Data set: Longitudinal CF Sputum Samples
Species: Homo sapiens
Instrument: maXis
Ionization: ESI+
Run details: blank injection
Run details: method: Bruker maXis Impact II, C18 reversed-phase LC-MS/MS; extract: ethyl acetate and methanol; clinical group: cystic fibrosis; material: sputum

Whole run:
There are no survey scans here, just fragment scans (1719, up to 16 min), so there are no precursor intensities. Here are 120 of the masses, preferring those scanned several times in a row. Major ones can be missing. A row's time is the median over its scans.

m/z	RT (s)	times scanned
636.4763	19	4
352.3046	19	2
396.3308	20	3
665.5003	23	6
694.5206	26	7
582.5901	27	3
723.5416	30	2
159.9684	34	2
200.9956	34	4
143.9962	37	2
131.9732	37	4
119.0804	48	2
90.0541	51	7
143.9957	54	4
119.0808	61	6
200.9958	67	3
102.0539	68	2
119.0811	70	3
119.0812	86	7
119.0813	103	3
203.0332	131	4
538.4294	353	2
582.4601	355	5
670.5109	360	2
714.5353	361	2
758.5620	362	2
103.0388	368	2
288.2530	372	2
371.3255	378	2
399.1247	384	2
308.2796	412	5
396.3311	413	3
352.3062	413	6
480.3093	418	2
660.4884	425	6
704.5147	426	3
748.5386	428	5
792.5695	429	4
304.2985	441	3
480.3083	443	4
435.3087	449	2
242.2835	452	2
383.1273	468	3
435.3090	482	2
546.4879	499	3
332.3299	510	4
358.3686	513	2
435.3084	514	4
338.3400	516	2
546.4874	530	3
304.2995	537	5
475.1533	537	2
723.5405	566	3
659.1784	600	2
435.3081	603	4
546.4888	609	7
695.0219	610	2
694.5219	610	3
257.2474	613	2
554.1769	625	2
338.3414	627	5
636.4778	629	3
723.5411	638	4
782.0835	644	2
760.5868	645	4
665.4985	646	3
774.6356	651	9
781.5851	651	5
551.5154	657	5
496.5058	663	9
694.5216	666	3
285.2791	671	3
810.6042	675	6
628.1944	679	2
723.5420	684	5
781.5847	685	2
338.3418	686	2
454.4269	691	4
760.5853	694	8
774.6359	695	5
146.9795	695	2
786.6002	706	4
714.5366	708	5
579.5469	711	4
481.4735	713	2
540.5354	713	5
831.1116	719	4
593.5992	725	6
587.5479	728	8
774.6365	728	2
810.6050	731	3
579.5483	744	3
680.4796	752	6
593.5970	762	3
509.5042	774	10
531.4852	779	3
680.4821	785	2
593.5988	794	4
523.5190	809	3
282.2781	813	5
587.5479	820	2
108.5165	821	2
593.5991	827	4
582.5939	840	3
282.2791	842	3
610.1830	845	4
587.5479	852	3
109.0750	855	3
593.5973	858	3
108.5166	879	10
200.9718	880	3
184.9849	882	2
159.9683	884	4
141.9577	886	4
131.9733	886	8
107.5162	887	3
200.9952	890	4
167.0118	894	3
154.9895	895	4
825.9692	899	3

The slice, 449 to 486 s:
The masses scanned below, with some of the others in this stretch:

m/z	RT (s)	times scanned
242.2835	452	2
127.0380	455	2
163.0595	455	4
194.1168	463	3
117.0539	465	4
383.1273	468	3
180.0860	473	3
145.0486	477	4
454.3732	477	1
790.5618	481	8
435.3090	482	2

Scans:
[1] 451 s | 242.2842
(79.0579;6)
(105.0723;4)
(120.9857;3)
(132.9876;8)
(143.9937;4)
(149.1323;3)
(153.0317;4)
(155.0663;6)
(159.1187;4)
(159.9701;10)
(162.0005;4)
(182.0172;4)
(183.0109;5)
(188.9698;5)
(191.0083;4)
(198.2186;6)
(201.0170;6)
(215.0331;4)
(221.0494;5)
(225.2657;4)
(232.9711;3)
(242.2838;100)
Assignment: Best ion formula, uncertain: C16H36N+.

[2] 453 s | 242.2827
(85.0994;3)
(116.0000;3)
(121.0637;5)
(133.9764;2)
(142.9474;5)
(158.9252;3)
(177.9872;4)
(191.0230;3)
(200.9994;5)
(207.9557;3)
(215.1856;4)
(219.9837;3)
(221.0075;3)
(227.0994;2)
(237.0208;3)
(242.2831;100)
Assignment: Best ion formula, uncertain: C16H36N+. A better scan would help confirm this.

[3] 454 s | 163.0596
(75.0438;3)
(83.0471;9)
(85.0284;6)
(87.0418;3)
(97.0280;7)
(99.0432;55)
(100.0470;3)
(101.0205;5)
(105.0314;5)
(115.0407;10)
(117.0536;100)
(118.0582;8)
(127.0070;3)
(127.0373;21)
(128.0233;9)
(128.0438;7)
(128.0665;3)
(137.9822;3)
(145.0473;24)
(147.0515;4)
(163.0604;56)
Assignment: Ion formula C6H11O5+; adduct and structure open. A better scan would help confirm this.
Annotated peaks:
- m/z 85.0284 C4H5O2+ loss of C2H6O3
- m/z 97.0280 C5H5O2+
- m/z 99.0432 C5H7O2+ loss of CH2O2 + H2O
- m/z 117.0536 C5H9O3+ loss of CH2O2
- m/z 127.0373 C6H7O3+ loss of 2 H2O
- m/z 163.0604 C6H11O5+ (precursor)

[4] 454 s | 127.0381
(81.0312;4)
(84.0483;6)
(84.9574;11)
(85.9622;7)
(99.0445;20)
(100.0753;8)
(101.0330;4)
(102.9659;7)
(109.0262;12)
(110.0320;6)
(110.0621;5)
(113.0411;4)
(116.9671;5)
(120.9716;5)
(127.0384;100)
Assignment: Best ion formula, uncertain: C6H7O3+.

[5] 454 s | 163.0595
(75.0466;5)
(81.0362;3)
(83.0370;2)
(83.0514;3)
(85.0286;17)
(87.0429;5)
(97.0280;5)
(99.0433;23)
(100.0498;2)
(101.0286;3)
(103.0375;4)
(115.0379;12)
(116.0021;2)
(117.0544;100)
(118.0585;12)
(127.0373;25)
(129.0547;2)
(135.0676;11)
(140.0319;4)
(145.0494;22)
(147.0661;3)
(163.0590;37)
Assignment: Ion formula C6H11O5+; adduct and structure open.
Annotated peaks:
- m/z 85.0286 C4H5O2+ loss of C2H6O3
- m/z 87.0429 C4H7O2+ loss of C2H4O3
- m/z 97.0280 C5H5O2+
- m/z 99.0433 C5H7O2+ loss of CH2O2 + H2O
- m/z 103.0375 C4H7O3+ loss of C2H4O2
- m/z 115.0379 C5H7O3+ loss of CH4O2
- m/z 117.0544 C5H9O3+ loss of CH2O2
- m/z 127.0373 C6H7O3+ loss of 2 H2O
- m/z 145.0494 C6H9O4+ loss of H2O
- m/z 163.0590 C6H11O5+ (precursor)

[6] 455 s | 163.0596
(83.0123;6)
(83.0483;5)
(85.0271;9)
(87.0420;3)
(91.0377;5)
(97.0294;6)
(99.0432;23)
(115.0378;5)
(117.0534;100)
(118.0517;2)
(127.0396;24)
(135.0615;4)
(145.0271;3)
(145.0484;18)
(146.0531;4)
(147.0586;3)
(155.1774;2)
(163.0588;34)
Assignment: Ion formula C6H11O5+; adduct and structure open.
Annotated peaks:
- m/z 83.0123 C4H3O2+
- m/z 83.0483 C5H7O+ loss of CH4O4
- m/z 85.0271 C4H5O2+ loss of C2H6O3
- m/z 91.0377 C3H7O3+ loss of C3H4O2
- m/z 97.0294 C5H5O2+
- m/z 99.0432 C5H7O2+ loss of CH2O2 + H2O
- m/z 115.0378 C5H7O3+ loss of CH4O2
- m/z 117.0534 C5H9O3+ loss of CH2O2
- m/z 127.0396 C6H7O3+ loss of 2 H2O
- m/z 145.0484 C6H9O4+ loss of H2O
- m/z 163.0588 C6H11O5+ (precursor)

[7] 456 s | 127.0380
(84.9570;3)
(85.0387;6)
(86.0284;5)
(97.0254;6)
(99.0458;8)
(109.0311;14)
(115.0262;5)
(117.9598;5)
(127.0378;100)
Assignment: Best ion formula, uncertain: C6H7O3+. A better scan would help confirm this.

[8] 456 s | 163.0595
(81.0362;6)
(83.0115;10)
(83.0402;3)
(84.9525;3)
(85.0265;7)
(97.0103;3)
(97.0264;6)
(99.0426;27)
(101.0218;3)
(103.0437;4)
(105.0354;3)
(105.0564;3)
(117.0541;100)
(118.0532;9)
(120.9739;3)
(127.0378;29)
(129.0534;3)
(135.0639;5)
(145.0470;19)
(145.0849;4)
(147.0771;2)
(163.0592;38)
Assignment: Ion formula C6H11O5+; adduct and structure open.
Annotated peaks:
- m/z 83.0115 C4H3O2+
- m/z 99.0426 C5H7O2+ loss of CH2O2 + H2O
- m/z 117.0541 C5H9O3+ loss of CH2O2
- m/z 127.0378 C6H7O3+ loss of 2 H2O
- m/z 135.0639 C5H11O4+ loss of CO
- m/z 163.0592 C6H11O5+ (precursor)

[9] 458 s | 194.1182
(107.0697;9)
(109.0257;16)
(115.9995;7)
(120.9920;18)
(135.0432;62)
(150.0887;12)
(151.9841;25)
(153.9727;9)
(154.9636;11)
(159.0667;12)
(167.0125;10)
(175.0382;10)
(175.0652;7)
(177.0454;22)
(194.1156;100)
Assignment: Best ion formula, uncertain: C11H16NO2+. A better scan would help confirm this.

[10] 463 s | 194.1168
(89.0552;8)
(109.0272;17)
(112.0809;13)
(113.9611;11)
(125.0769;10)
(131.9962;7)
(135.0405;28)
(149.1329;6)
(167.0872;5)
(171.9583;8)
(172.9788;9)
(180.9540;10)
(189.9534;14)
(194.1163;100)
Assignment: Best ion formula, uncertain: C11H16NO2+. A better scan would help confirm this.

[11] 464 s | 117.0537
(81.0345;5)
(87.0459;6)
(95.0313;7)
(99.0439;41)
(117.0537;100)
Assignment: Likely formula C5H8O3 ([M+H]+, ion C5H9O3+).
Annotated peaks:
- m/z 81.0345 C5H5O+ loss of 2 H2O
- m/z 99.0439 C5H7O2+ loss of H2O
- m/z 117.0537 C5H9O3+ (precursor)

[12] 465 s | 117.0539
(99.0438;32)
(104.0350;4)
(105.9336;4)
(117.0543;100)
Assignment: Likely formula C5H8O3 ([M+H]+, ion C5H9O3+).
Chance of each structure for C5H8O3 [M+H]+:
- Levulinic acid, CC(=O)CCC(=O)O: 0.26
- something else: 0.74
Annotated peaks:
- m/z 99.0438 C5H7O2+ loss of H2O
- m/z 117.0543 C5H9O3+ (precursor)

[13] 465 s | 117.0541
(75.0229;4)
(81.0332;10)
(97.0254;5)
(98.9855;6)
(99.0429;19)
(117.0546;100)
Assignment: Likely formula C5H8O3 ([M+H]+, ion C5H9O3+).
Chance of each structure for C5H8O3 [M+H]+:
- 2,5-dioxabicyclo[2.2.1]heptan-7-ol, OC1C2COC1CO2: 0.09
- 5-hydroxy-5-methyloxolan-3-one, CC1(O)CC(=O)CO1: 0.03
- something else: 0.88
Annotated peaks:
- m/z 81.0332 C5H5O+ loss of 2 H2O
- m/z 99.0429 C5H7O2+ loss of H2O
- m/z 117.0546 C5H9O3+ (precursor)

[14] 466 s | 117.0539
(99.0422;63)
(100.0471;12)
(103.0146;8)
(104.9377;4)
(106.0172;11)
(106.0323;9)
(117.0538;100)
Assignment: Ion formula C5H9O3+; adduct and structure open. A better scan would help confirm this.

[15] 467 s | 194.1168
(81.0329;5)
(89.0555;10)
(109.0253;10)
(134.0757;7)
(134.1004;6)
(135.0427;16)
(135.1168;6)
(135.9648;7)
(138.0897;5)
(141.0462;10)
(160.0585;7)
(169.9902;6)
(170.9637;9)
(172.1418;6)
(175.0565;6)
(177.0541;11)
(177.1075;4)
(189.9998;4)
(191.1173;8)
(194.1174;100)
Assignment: Best ion formula, uncertain: C11H16NO2+.

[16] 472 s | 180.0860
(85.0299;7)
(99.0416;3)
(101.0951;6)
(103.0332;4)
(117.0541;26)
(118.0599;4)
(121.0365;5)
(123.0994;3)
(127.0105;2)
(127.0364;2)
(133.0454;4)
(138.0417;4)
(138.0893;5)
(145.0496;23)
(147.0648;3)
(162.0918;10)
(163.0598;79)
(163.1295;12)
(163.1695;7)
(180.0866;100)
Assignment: Likely formula C6H10O5 ([M+NH4]+, ion C6H14NO5+). A better scan would help confirm this.
Chance of each structure for C6H10O5 [M+NH4]+:
- 1,6-anhydro-b-glucose, OC1C2COC(O2)C(O)C1O: 0.14
- 1,5-Anhydro-fructose, O=C1COC(CO)C(O)C1O: 0.08
- 3,4,5-trihydroxy-6-methyloxan-2-one, CC1OC(=O)C(O)C(O)C1O: 0.06
- 3,4,5-trihydroxy-3-methyloxan-2-one, CC1(O)C(=O)OCC(O)C1O: 0.03
- something else: 0.69
Annotated peaks:
- m/z 117.0541 C5H9O3+ loss of CH5NO2
- m/z 145.0496 C6H9O4+ loss of H2O + NH3
- m/z 163.0598 C6H11O5+ loss of NH3
- m/z 180.0866 C6H14NO5+ (precursor)

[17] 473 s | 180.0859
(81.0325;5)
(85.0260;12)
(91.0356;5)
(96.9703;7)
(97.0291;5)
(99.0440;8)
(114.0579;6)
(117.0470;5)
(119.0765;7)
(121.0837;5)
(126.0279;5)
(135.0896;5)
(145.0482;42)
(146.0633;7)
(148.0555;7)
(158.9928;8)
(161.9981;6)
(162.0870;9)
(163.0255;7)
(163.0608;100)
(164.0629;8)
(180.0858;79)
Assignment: Best ion formula, uncertain: C6H14NO5+.
Chance of each structure for C6H10O5 [M+NH4]+:
- 1,6-anhydro-b-glucose, OC1C2COC(O2)C(O)C1O: 0.06
- 1,5-Anhydro-fructose, O=C1COC(CO)C(O)C1O: 0.04
- something else: 0.90
Annotated peaks:
- m/z 81.0325 C5H5O+
- m/z 97.0291 C5H5O2+
- m/z 99.0440 C5H7O2+
- m/z 145.0482 C6H9O4+ loss of H2O + NH3
- m/z 163.0608 C6H11O5+ loss of NH3
- m/z 180.0858 C6H14NO5+ (precursor)

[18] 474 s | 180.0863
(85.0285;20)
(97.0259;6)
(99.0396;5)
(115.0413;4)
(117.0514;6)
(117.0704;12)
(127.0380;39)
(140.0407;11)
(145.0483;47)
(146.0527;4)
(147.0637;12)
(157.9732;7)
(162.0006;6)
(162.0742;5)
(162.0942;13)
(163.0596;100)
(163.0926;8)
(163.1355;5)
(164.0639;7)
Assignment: Losses from the precursor: NH3 to 163.0596, H2O + NH3 to 145.0483. Small ions: 117.0704 C9H9+.

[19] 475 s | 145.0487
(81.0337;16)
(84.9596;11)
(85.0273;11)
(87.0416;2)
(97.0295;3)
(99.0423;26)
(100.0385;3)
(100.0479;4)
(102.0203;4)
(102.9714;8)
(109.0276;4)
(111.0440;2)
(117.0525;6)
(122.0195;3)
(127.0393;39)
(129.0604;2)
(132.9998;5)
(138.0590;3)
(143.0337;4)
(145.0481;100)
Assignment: Best ion formula, uncertain: C6H9O4+. Possibly formed in the source.
Annotated peaks:
- m/z 81.0337 C5H5O+ loss of CH2O2 + H2O
- m/z 85.0273 C4H5O2+ loss of C2H4O2
- m/z 97.0295 C5H5O2+ loss of CH4O2
- m/z 109.0276 C6H5O2+ loss of 2 H2O
- m/z 127.0393 C6H7O3+ loss of H2O
- m/z 145.0481 C6H9O4+ (precursor)

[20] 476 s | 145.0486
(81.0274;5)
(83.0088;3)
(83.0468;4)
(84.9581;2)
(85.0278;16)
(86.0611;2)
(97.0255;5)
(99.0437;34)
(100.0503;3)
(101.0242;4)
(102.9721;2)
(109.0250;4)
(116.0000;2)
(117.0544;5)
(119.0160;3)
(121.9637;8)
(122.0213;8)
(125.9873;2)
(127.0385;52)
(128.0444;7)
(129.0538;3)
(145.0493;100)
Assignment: Best ion formula, uncertain: C6H9O4+. Possibly formed in the source.
Annotated peaks:
- m/z 85.0278 C4H5O2+ loss of C2H4O2
- m/z 99.0437 C5H7O2+ loss of CH2O2
- m/z 101.0242 C4H5O3+ loss of C2H4O
- m/z 117.0544 C5H9O3+ loss of CO
- m/z 127.0385 C6H7O3+ loss of H2O
- m/z 145.0493 C6H9O4+ (precursor)

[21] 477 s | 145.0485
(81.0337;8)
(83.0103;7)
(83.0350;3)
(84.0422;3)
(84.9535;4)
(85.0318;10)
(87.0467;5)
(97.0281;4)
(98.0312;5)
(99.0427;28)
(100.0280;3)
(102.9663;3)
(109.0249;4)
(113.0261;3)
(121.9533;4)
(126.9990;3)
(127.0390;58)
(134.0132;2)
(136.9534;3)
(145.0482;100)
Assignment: Best ion formula, uncertain: C6H9O4+. Another ion of the same compound would help confirm this.
Annotated peaks:
- m/z 81.0337 C5H5O+ loss of CH2O2 + H2O
- m/z 97.0281 C5H5O2+ loss of CH4O2
- m/z 99.0427 C5H7O2+ loss of CH2O2
- m/z 127.0390 C6H7O3+ loss of H2O
- m/z 145.0482 C6H9O4+ (precursor)

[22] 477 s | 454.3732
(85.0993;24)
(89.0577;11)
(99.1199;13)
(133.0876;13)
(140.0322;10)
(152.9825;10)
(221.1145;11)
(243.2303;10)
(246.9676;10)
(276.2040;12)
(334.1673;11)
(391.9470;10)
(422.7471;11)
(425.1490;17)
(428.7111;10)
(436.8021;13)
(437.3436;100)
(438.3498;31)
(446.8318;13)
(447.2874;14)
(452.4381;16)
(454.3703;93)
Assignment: Losses from the precursor: NH3 to 437.3436.

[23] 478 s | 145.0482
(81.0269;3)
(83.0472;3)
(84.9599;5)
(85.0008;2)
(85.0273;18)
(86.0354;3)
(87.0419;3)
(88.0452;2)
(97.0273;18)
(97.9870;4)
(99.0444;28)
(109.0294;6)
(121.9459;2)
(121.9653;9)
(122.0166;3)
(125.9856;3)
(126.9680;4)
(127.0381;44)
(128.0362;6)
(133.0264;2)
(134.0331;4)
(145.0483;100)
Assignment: Losses from the precursor: H2O to 127.0381, C2H4O2 to 85.0273. Formula candidates: C6H9O4+, score 0.91. If right, neutral C6H8O4, [M+H]+. Under C6H9O4+: peaks explained: 127.0381 C6H7O3+, 109.0294 C6H5O2+, 99.0444 C5H7O2+, 97.0273 C5H5O2+, 85.0273 C4H5O2+.

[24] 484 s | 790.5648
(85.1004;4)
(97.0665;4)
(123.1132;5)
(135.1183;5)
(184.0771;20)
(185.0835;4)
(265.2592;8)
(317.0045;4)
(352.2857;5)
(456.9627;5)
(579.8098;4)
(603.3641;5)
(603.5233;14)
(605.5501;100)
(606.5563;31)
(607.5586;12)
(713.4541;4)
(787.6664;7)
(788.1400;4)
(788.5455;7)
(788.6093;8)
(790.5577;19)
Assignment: Best ion formula, uncertain: C42H81NO10P+. Likely class: Glycerophospholipids.
Annotated peaks:
- m/z 85.1004 C6H13+
- m/z 352.2857 C21H38NO3+
- m/z 603.3641 C31H56O9P+ loss of C11H25NO
- m/z 605.5501 C39H73O4+ loss of C3H8NO6P
- m/z 790.5577 C42H81NO10P+ (precursor)

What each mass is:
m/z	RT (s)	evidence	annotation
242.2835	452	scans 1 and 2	tentatively C16H36N+
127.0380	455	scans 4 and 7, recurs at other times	tentatively C6H7O3+ (perhaps background, or a peak's tail)
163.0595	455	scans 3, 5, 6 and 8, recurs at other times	probably C6H11O5+ (perhaps background, or a peak's tail)
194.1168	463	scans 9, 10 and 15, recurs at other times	tentatively C11H16NO2+ (perhaps background, or a peak's tail)
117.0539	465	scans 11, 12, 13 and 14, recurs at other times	probably C5H8O3 [M+H]+ (perhaps background, or a peak's tail)
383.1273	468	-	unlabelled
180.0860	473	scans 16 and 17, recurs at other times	probably C6H10O5 [M+NH4]+ (perhaps background, or a peak's tail)
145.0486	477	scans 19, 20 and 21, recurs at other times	tentatively C6H9O4+ (perhaps background, or a peak's tail)
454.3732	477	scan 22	unlabelled
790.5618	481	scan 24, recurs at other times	tentatively C42H81NO10P+ (perhaps background, or a peak's tail)
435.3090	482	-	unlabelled